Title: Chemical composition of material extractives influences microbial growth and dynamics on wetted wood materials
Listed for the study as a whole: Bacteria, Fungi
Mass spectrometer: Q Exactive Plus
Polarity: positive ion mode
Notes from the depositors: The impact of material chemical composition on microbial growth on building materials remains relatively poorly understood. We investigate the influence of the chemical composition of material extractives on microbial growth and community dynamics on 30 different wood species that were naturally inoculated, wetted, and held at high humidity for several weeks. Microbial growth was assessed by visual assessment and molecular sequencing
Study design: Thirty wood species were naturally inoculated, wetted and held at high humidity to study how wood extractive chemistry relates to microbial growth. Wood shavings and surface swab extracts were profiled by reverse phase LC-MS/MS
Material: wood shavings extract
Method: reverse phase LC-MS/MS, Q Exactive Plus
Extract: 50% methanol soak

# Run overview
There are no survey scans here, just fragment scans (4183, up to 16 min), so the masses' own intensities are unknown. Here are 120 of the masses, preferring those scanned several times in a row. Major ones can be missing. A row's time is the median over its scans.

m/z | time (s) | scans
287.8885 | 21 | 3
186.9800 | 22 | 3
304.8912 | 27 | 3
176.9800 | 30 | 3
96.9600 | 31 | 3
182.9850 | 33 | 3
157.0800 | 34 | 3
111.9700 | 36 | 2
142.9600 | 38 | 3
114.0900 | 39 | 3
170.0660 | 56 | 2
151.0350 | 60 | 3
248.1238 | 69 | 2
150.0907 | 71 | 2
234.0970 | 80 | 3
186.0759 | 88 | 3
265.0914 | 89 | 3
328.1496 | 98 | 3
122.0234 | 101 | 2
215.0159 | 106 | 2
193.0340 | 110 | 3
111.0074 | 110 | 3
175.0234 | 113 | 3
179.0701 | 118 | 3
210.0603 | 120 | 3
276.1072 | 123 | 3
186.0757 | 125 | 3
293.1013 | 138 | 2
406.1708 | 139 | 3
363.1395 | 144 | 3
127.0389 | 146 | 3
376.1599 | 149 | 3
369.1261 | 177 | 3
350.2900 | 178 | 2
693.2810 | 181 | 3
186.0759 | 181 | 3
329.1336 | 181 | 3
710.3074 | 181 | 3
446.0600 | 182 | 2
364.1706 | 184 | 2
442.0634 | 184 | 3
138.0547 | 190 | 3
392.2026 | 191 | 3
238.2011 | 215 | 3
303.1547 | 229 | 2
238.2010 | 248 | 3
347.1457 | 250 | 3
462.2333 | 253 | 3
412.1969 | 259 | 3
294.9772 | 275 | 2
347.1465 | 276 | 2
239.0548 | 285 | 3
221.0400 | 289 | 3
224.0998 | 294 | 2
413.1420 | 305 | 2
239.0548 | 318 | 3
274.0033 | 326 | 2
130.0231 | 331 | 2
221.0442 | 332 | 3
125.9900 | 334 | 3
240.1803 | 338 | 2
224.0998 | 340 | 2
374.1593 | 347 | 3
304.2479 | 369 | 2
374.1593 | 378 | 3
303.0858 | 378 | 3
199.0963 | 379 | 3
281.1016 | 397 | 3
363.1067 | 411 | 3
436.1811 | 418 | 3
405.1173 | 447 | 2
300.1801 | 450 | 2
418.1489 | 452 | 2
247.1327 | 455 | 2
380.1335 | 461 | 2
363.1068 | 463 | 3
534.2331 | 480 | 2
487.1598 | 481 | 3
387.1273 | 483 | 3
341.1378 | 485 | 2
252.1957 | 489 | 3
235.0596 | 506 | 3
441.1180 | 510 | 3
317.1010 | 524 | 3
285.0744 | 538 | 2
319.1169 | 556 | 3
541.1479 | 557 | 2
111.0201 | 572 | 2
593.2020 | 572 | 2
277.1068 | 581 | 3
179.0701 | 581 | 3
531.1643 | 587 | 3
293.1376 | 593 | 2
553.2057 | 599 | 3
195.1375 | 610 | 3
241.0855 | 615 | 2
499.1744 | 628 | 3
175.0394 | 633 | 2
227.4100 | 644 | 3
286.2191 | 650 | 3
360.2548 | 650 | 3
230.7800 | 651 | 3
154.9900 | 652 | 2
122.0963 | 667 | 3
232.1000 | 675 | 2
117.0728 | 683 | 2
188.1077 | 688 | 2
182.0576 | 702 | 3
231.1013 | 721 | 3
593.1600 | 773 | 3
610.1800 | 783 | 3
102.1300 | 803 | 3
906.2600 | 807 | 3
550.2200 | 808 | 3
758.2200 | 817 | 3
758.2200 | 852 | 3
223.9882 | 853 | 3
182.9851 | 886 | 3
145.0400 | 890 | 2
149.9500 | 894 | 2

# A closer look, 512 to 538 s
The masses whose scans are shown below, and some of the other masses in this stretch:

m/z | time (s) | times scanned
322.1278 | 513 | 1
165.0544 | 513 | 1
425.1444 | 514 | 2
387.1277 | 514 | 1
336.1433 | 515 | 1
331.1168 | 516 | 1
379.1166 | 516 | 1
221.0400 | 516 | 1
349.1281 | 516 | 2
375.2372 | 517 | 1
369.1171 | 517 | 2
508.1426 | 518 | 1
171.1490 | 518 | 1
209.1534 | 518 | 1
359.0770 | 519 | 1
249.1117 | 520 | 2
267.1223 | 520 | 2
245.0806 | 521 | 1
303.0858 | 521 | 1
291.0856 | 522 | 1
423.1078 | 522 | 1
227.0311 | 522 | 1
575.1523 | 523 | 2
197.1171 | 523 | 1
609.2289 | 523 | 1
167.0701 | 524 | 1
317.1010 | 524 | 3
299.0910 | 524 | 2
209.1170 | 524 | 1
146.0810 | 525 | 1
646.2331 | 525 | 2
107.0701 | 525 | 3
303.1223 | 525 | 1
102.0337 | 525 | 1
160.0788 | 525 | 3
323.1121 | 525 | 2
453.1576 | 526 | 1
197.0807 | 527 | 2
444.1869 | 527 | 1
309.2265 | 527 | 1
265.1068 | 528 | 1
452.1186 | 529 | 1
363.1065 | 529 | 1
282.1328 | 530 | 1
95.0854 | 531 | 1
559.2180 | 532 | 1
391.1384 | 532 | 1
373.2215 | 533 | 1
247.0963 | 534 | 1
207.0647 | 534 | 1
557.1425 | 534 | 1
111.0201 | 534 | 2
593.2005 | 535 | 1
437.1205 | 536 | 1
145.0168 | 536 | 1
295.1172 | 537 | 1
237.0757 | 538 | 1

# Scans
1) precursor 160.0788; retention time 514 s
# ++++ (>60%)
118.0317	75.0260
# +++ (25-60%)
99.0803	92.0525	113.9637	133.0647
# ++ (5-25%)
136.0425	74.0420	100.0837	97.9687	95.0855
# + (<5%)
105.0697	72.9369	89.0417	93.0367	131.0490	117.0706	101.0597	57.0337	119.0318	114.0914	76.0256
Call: Ion formula probably C7H14NOS+. (p = 0.57).
Assigned peaks: 75.0260 C3H7S+ (loss of C4H7NO); 92.0525 C3H10NS+ (loss of C4H4O); 95.0855 C7H11+ (loss of H3NOS); 99.0803 C6H11O+ (loss of CH3NS); 118.0317 C4H8NOS+ (loss of C3H6)

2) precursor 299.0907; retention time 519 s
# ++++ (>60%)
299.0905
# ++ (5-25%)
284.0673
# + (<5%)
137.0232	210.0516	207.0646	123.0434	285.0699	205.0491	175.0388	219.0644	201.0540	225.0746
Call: Ion C17H15O5+, likely [M+H]+ of C17H14O5; structure open. (p = 0.97). Class: Flavonoids.
Assigned peaks: 123.0434 C7H7O2+; 137.0232 C7H5O3+; 175.0388 C10H7O3+; 205.0491 C11H9O4+ (loss of C6H6O); 207.0646 C11H11O4+ (loss of C6H4O); 299.0905 C17H15O5+ (precursor)

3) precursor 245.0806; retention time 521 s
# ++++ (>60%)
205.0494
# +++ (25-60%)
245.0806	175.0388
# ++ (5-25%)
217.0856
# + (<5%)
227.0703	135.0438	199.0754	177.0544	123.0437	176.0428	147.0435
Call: Ion formula probably C14H13O4+. (p = 0.82).
Assigned peaks: 175.0388 C10H7O3+ (loss of C4H6O); 205.0494 C11H9O4+ (loss of C3H4); 217.0856 C13H13O3+ (loss of CO); 227.0703 C14H11O3+ (loss of H2O); 245.0806 C14H13O4+ (precursor)

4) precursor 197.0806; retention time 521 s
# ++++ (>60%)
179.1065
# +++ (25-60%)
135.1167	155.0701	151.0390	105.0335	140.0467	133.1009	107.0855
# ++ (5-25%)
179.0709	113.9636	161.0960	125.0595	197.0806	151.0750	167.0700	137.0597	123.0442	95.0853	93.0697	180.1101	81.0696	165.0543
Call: Ion C10H13O4+, likely [M+H]+ of C10H12O4; structure open. (p = 0.92).
Assigned peaks: 81.0696 C6H9+; 93.0697 C7H9+; 95.0853 C7H11+; 105.0335 C7H5O+ (loss of C3H8O3); 107.0855 C8H11+ (loss of C2H2O4); 123.0442 C7H7O2+ (loss of C3H6O2); 125.0595 C7H9O2+ (loss of C3H4O2); 137.0597 C8H9O2+ (loss of C2H4O2); 151.0390 C8H7O3+ (loss of C2H6O); 151.0750 C9H11O2+ (loss of CH2O2); 155.0701 C8H11O3+ (loss of C2H2O); 165.0543 C9H9O3+ (loss of CH4O); 167.0700 C9H11O3+ (loss of CH2O); 179.0709 C10H11O3+ (loss of H2O); 197.0806 C10H13O4+ (precursor)
Possible structures for C10H12O4 [M+H]+ (probability): 14% 3',5'-Dimethoxy-4'-hydroxyacetophenone, COc1cc(C(C)=O)cc(OC)c1O; 4% 1-(3-hydroxy-4,5-dimethoxyphenyl)ethanone, COc1cc(C(C)=O)cc(O)c1OC; 82% other

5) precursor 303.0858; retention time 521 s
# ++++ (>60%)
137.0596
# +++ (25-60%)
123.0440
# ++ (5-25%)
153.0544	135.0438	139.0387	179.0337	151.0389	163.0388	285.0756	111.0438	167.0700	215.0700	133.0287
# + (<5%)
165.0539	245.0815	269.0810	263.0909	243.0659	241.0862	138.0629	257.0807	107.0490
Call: Ion C16H15O6+, likely [M+H]+ of C16H14O6; structure open. (p = 0.98).
Assigned peaks: 111.0438 C6H7O2+; 123.0440 C7H7O2+; 133.0287 C8H5O2+; 135.0438 C8H7O2+; 137.0596 C8H9O2+; 139.0387 C7H7O3+; 151.0389 C8H7O3+; 153.0544 C8H9O3+; 163.0388 C9H7O3+; 165.0539 C9H9O3+; 167.0700 C9H11O3+; 179.0337 C9H7O4+; 215.0700 C13H11O3+ (loss of C3H4O3); 245.0815 C14H13O4+ (loss of C2H2O2); 285.0756 C16H13O5+ (loss of H2O)

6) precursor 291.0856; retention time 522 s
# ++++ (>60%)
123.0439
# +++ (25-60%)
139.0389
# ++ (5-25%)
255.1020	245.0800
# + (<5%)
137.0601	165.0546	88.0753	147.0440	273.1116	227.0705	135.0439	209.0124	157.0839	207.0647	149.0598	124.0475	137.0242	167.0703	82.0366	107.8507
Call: Ion C15H15O6+, likely [M+H]+ of C15H14O6; structure open. (p = 0.89).
Assigned peaks: 123.0439 C7H7O2+; 137.0601 C8H9O2+; 139.0389 C7H7O3+; 147.0440 C9H7O2+; 165.0546 C9H9O3+; 245.0800 C14H13O4+ (loss of CH2O2)
Possible structures for C15H14O6 [M+H]+ (probability): 43% epicatechin, Oc1cc(O)c2c(c1)OC(c1ccc(O)c(O)c1)C(O)C2; 3% 3`,4,4`,5,7-Pentahydroxyflavan, Oc1cc(O)c2c(c1)OC(c1ccc(O)c(O)c1)CC2O; 54% other

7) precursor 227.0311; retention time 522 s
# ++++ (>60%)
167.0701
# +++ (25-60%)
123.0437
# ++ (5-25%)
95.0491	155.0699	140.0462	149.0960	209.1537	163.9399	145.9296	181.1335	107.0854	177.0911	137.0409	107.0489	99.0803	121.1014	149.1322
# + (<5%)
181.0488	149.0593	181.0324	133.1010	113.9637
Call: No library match. Formula: undetermined.

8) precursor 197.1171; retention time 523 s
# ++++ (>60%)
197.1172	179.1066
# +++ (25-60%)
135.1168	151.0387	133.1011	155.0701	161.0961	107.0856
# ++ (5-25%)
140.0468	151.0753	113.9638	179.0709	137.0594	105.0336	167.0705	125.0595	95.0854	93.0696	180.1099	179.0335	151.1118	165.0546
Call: Ion formula probably C11H17O3+. (p = 0.83).
Assigned peaks: 93.0696 C7H9+; 95.0854 C7H11+; 105.0336 C7H5O+; 107.0856 C8H11+ (loss of C3H6O3); 125.0595 C7H9O2+ (loss of C4H8O); 133.1011 C10H13+ (loss of CH2O2 + H2O); 135.1168 C10H15+ (loss of CH2O3); 137.0594 C8H9O2+ (loss of C3H8O); 151.0753 C9H11O2+ (loss of C2H6O); 151.1118 C10H15O+ (loss of CH2O2); 155.0701 C8H11O3+ (loss of C3H6); 161.0961 C11H13O+ (loss of 2 H2O); 167.0705 C9H11O3+ (loss of C2H6); 179.1066 C11H15O2+ (loss of H2O); 197.1172 C11H17O3+ (precursor)

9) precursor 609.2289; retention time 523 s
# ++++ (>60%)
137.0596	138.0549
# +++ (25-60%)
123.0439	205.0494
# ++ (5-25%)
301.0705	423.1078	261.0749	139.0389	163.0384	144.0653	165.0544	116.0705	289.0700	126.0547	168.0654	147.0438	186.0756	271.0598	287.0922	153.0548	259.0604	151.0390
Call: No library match. Formula: undetermined. Small ions: 144.0653 C6H10NO3+, 116.0705 C5H10NO2+.

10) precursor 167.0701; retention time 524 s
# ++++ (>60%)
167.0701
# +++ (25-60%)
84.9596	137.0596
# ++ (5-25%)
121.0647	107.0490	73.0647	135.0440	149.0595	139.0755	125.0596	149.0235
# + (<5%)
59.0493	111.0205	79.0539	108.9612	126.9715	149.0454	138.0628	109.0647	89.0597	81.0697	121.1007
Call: Ion C9H11O3+, likely [M+H]+ of C9H10O3; structure open. (p = 0.75).
Assigned peaks: 59.0493 C3H7O+; 79.0539 C6H7+ (loss of C3H4O3); 81.0697 C6H9+ (loss of C3H2O3); 107.0490 C7H7O+ (loss of C2H4O2); 109.0647 C7H9O+ (loss of C2H2O2); 121.0647 C8H9O+ (loss of CH2O2); 125.0596 C7H9O2+ (loss of C2H2O); 135.0440 C8H7O2+ (loss of CH4O); 137.0596 C8H9O2+ (loss of CH2O); 139.0755 C8H11O2+ (loss of CO); 149.0595 C9H9O2+ (loss of H2O); 167.0701 C9H11O3+ (precursor)

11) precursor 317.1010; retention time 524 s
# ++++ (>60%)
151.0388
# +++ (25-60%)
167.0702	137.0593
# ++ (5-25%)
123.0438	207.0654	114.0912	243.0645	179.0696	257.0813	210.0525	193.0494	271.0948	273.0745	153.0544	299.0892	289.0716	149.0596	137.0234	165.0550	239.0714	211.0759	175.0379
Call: Ion C17H17O6+, likely [M+H]+ of C17H16O6; structure open. (p = 0.96).
Assigned peaks: 123.0438 C7H7O2+; 137.0234 C7H5O3+; 137.0593 C8H9O2+; 149.0596 C9H9O2+; 151.0388 C8H7O3+; 153.0544 C8H9O3+; 165.0550 C9H9O3+; 167.0702 C9H11O3+; 175.0379 C10H7O3+; 179.0696 C10H11O3+; 193.0494 C10H9O4+; 207.0654 C11H11O4+; 211.0759 C14H11O2+; 239.0714 C15H11O3+ (loss of C2H6O3); 243.0645 C14H11O4+ (loss of C3H6O2); 257.0813 C15H13O4+ (loss of C2H4O2); 271.0948 C16H15O4+ (loss of CH2O2); 273.0745 C15H13O5+ (loss of C2H4O); 289.0716 C15H13O6+ (loss of C2H4); 299.0892 C17H15O5+ (loss of H2O)

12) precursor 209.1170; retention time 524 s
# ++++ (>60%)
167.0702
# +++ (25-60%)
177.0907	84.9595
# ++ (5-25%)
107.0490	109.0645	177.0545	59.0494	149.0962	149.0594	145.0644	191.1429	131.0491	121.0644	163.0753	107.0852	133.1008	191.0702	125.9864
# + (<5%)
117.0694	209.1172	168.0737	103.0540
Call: Ion formula C12H17O3+; adduct and structure open. (p = 1.00). Class: Phenols.
Assigned peaks: 59.0494 C3H7O+; 107.0490 C7H7O+; 107.0852 C8H11+; 109.0645 C7H9O+; 121.0644 C8H9O+ (loss of C4H8O2); 131.0491 C9H7O+; 133.1008 C10H13+ (loss of C2H4O3); 145.0644 C10H9O+; 149.0594 C9H9O2+ (loss of C3H8O); 149.0962 C10H13O+ (loss of C2H4O2); 163.0753 C10H11O2+ (loss of C2H6O); 167.0702 C9H11O3+ (loss of C3H6); 177.0907 C11H13O2+ (loss of CH4O); 209.1172 C12H17O3+ (precursor)

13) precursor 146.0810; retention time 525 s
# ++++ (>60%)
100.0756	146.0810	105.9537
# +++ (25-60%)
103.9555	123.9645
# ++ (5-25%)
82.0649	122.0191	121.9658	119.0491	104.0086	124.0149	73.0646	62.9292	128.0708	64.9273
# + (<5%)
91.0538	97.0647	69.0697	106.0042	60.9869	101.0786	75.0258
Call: Ion C6H12NO3+, likely [M+H]+ of C6H11NO3; structure open. Some main peaks are unassigned, so the spectrum may be mixed.

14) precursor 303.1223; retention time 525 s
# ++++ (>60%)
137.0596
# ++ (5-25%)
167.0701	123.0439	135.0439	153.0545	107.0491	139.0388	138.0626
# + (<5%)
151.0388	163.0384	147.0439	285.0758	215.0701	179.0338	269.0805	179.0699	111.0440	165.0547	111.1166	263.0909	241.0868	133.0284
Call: Ion C17H19O5+, likely [M+H]+ of C17H18O5; structure open. (p = 0.94).
Assigned peaks: 107.0491 C7H7O+; 123.0439 C7H7O2+; 135.0439 C8H7O2+; 137.0596 C8H9O2+; 139.0388 C7H7O3+; 151.0388 C8H7O3+; 153.0545 C8H9O3+; 167.0701 C9H11O3+

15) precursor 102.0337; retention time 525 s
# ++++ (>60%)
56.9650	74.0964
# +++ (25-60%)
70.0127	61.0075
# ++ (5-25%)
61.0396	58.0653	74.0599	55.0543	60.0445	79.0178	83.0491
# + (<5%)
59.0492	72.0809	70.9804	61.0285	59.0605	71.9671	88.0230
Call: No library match. Formula: undetermined.

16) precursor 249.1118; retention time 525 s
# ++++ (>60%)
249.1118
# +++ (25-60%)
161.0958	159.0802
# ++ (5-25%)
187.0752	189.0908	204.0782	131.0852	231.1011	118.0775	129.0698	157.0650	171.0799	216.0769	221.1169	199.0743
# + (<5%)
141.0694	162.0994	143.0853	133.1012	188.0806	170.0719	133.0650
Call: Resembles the [M+H-H2O]+ spectrum of 1-[3-hydroxy-2-(2-hydroxypropan-2-yl)-2,3-dihydro-1-benzofuran-5-yl]ethanone (CC(=O)c1ccc2c(c1)C(O)C(C(C)(C)O)O2, m/z 219.1016); the precursor differs by +CH2O. Ion formula C14H17O4+. The formula is firmer than the structure.
Assigned peaks: 129.0698 C10H9+; 131.0852 C10H11+; 133.1012 C10H13+; 141.0694 C11H9+; 157.0650 C11H9O+ (loss of C3H8O3); 159.0802 C11H11O+ (loss of C3H6O3); 161.0958 C11H13O+ (loss of C3H4O3); 171.0799 C12H11O+ (loss of C2H6O3); 187.0752 C12H11O2+ (loss of C2H6O2); 189.0908 C12H13O2+ (loss of C2H4O2); 199.0743 C13H11O2+; 231.1011 C14H15O3+ (loss of H2O); 249.1118 C14H17O4+ (precursor)

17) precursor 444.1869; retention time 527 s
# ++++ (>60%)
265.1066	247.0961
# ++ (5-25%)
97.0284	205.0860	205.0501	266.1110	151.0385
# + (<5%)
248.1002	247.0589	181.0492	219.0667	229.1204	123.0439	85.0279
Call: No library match. Formula: undetermined.

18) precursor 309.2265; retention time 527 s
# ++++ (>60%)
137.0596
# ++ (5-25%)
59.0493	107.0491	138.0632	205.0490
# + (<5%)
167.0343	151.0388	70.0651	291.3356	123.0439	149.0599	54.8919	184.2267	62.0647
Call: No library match. Formula candidates: C15H33O6+, score 0.49. Small ions: 59.0493 C3H7O+.

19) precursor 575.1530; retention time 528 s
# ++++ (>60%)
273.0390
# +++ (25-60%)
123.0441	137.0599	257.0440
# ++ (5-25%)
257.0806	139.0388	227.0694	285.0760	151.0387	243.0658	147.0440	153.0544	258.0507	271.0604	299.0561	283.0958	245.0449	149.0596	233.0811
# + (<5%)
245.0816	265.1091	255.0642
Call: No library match. Formula candidates: C31H27O11+, score 0.16.

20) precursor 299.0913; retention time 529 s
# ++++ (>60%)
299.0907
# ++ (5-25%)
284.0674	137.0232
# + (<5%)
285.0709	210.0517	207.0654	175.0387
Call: Appears at about the same time as scan 11, and together they fit one molecule, C17H16O6, as [M+H]+ there and [M+H-H2O]+ here. The ion is then C17H15O5+.
Assigned peaks: 137.0232 C7H5O3+; 299.0907 C17H15O5+ (precursor)

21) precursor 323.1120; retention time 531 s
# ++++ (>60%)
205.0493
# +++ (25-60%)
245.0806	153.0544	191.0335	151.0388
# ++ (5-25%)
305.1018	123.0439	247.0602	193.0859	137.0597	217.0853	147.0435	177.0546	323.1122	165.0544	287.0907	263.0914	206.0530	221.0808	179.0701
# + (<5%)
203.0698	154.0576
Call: Ion formula probably C16H19O7+. (p = 0.81).
Assigned peaks: 123.0439 C7H7O2+; 137.0597 C8H9O2+; 147.0435 C9H7O2+; 151.0388 C8H7O3+; 153.0544 C8H9O3+; 165.0544 C9H9O3+; 177.0546 C10H9O3+; 179.0701 C10H11O3+; 191.0335 C10H7O4+; 193.0859 C11H13O3+; 203.0698 C12H11O3+; 205.0493 C11H9O4+; 217.0853 C13H13O3+; 221.0808 C12H13O4+; 245.0806 C14H13O4+ (loss of C2H6O3); 247.0602 C13H11O5+ (loss of C3H8O2); 263.0914 C14H15O5+ (loss of C2H4O2); 287.0907 C16H15O5+ (loss of 2 H2O); 305.1018 C16H17O6+ (loss of H2O); 323.1122 C16H19O7+ (precursor)

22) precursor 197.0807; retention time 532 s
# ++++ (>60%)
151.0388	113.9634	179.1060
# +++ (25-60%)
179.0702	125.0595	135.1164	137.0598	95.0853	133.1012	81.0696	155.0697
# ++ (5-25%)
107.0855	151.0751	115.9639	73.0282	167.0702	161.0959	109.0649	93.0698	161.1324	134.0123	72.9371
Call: Ion formula C10H13O4+; adduct and structure open. (p = 0.99).
Assigned peaks: 73.0282 C3H5O2+; 81.0696 C6H9+; 93.0698 C7H9+; 95.0853 C7H11+; 107.0855 C8H11+ (loss of C2H2O4); 109.0649 C7H9O+ (loss of C3H4O3); 125.0595 C7H9O2+ (loss of C3H4O2); 137.0598 C8H9O2+ (loss of C2H4O2); 151.0388 C8H7O3+ (loss of C2H6O); 151.0751 C9H11O2+ (loss of CH2O2); 155.0697 C8H11O3+ (loss of C2H2O); 167.0702 C9H11O3+ (loss of CH2O); 179.0702 C10H11O3+ (loss of H2O)
Possible structures for C10H12O4 [M+H]+ (probability): 25% Cantharidin, CC12C(=O)OC(=O)C1(C)C1CCC2O1; 75% other

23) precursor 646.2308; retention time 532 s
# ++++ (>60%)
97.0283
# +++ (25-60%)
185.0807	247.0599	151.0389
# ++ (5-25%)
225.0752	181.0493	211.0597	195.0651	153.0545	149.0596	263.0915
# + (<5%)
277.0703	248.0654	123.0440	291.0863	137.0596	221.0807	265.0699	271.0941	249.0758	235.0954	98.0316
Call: [M+NH4]+ of C28H36O16; a weak lead is COc1cc(C(=O)OCC2(O)COC(OCC3OC(Oc4cc(OC)c(OC)c(OC)c4)C(O)C(O)C3O)C2O)ccc1O or something close to it. (p = 0.52). Class: Tannins.
Assigned peaks: 97.0283 C5H5O2+; 149.0596 C9H9O2+; 151.0389 C8H7O3+; 153.0545 C8H9O3+; 181.0493 C9H9O4+; 185.0807 C9H13O4+; 195.0651 C10H11O4+; 211.0597 C10H11O5+; 225.0752 C11H13O5+; 247.0599 C13H11O5+; 263.0915 C14H15O5+
Possible structures for C28H36O16 [M+NH4]+ (probability): 36% COc1cc(C(=O)OCC2(O)COC(OCC3OC(Oc4cc(OC)c(OC)c(OC)c4)C(O)C(O)C3O)C2O)ccc1O; 11% COc1cc(C(=O)OCC2(O)COC(OC3C(Oc4cc(OC)c(OC)c(OC)c4)OC(CO)C(O)C3O)C2O)ccc1O; 53% other

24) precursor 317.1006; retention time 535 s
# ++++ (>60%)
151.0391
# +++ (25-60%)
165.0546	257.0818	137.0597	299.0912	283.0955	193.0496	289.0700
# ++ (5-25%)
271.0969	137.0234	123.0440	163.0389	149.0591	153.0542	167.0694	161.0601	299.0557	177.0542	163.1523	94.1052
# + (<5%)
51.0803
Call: Ion C17H17O6+, likely [M+H]+ of C17H16O6; structure open. (p = 0.97).
Assigned peaks: 123.0440 C7H7O2+; 137.0234 C7H5O3+; 137.0597 C8H9O2+; 149.0591 C9H9O2+; 151.0391 C8H7O3+; 153.0542 C8H9O3+; 161.0601 C10H9O2+; 163.0389 C9H7O3+; 165.0546 C9H9O3+; 167.0694 C9H11O3+; 177.0542 C10H9O3+; 193.0496 C10H9O4+; 257.0818 C15H13O4+ (loss of C2H4O2); 271.0969 C16H15O4+ (loss of CH2O2); 289.0700 C15H13O6+ (loss of C2H4); 299.0912 C17H15O5+ (loss of H2O)
Possible structures for C17H16O6 [M+H]+ (probability): 9% COc1ccc(C2(O)COc3cc(OC)ccc3C2=O)c(O)c1; 7% COc1ccc2c(c1)OCC(O)(c1ccc(O)cc1OC)C2=O (in silico); 4% 7-O-Methylpeltogynol, COc1ccc2c(c1)OC1c3cc(O)c(O)cc3COC1C2O; 80% other

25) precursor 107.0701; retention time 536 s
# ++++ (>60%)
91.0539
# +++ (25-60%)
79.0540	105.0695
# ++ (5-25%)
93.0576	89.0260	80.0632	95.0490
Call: Ion formula C4H11O3+; adduct and structure open.

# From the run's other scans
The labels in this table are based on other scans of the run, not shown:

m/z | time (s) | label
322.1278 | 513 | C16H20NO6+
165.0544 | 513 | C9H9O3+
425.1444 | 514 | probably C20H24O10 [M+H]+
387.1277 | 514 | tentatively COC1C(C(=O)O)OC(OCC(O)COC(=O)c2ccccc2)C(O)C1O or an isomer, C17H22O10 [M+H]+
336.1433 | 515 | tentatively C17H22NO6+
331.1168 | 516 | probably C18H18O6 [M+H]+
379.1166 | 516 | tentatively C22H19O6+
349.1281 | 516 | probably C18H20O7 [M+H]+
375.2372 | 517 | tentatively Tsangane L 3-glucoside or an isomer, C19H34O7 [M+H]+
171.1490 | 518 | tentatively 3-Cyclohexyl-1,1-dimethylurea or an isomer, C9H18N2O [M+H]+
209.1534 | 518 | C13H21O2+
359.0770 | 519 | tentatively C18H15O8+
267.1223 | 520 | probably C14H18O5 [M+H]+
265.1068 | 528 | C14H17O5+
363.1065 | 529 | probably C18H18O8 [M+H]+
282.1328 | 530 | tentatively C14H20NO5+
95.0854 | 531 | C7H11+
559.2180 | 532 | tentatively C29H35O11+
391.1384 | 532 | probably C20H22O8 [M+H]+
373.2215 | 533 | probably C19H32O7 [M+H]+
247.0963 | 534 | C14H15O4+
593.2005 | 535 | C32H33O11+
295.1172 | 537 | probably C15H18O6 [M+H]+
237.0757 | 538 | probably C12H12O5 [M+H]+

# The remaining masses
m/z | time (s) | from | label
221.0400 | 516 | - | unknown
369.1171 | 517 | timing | probably [M+H-H2O]+ of the molecule that gives 387.1277 (C17H22O10)
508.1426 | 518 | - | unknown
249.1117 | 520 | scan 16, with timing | probably [M+H-H2O]+ of the molecule that gives 267.1223 (C14H18O5)
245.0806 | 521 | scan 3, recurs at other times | tentatively C14H13O4+ (perhaps background, or a peak's tail)
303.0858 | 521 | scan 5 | probably C16H14O6 [M+H]+
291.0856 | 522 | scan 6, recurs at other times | probably C15H14O6 [M+H]+ (perhaps background, or a peak's tail)
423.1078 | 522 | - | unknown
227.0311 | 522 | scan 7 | unknown
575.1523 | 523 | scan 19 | unknown
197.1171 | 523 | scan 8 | tentatively C11H17O3+
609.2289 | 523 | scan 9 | unknown
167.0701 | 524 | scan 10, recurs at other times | probably C9H10O3 [M+H]+ (perhaps background, or a peak's tail)
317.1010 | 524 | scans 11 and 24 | probably C17H16O6 [M+H]+
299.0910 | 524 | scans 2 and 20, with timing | probably [M+H-H2O]+ of the molecule that gives 317.1010 (C17H16O6)
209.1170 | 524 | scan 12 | C12H17O3+
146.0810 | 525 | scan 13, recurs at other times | probably C6H11NO3 [M+H]+ (the spectrum may be mixed) (perhaps background, or a peak's tail)
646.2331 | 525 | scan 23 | tentatively COc1cc(C(=O)OCC2(O)COC(OCC3OC(Oc4cc(OC)c(OC)c(OC)c4)C(O)C(O)C3O)C2O)ccc1O or an isomer, C28H36O16 [M+NH4]+
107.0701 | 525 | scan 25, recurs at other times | probably C4H11O3+ (perhaps background, or a peak's tail)
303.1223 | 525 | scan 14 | probably C17H18O5 [M+H]+
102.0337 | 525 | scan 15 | unknown
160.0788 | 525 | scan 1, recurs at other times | tentatively C7H14NOS+ (perhaps background, or a peak's tail)
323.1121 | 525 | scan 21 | tentatively C16H19O7+
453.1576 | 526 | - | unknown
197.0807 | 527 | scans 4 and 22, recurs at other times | probably C10H12O4 [M+H]+ (perhaps background, or a peak's tail)
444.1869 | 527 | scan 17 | unknown
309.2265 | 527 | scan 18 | unknown
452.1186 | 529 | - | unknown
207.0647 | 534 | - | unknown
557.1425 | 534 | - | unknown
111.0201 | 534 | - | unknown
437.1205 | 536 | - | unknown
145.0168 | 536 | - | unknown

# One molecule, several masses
- At 514 s, 2 masses probably come from one molecule, tentatively COC1C(C(=O)O)OC(OCC(O)COC(=O)c2ccccc2)C(O)C1O or an isomer (C17H22O10): 387.1277 [M+H]+ and 369.1171 [M+H-H2O]+.
- At 520 s, 2 masses probably come from one molecule, C14H18O5: 267.1223 [M+H]+ and 249.1117 [M+H-H2O]+.
- At 524 s, 2 masses probably come from one molecule, C17H16O6: 317.1010 [M+H]+ and 299.0910 [M+H-H2O]+.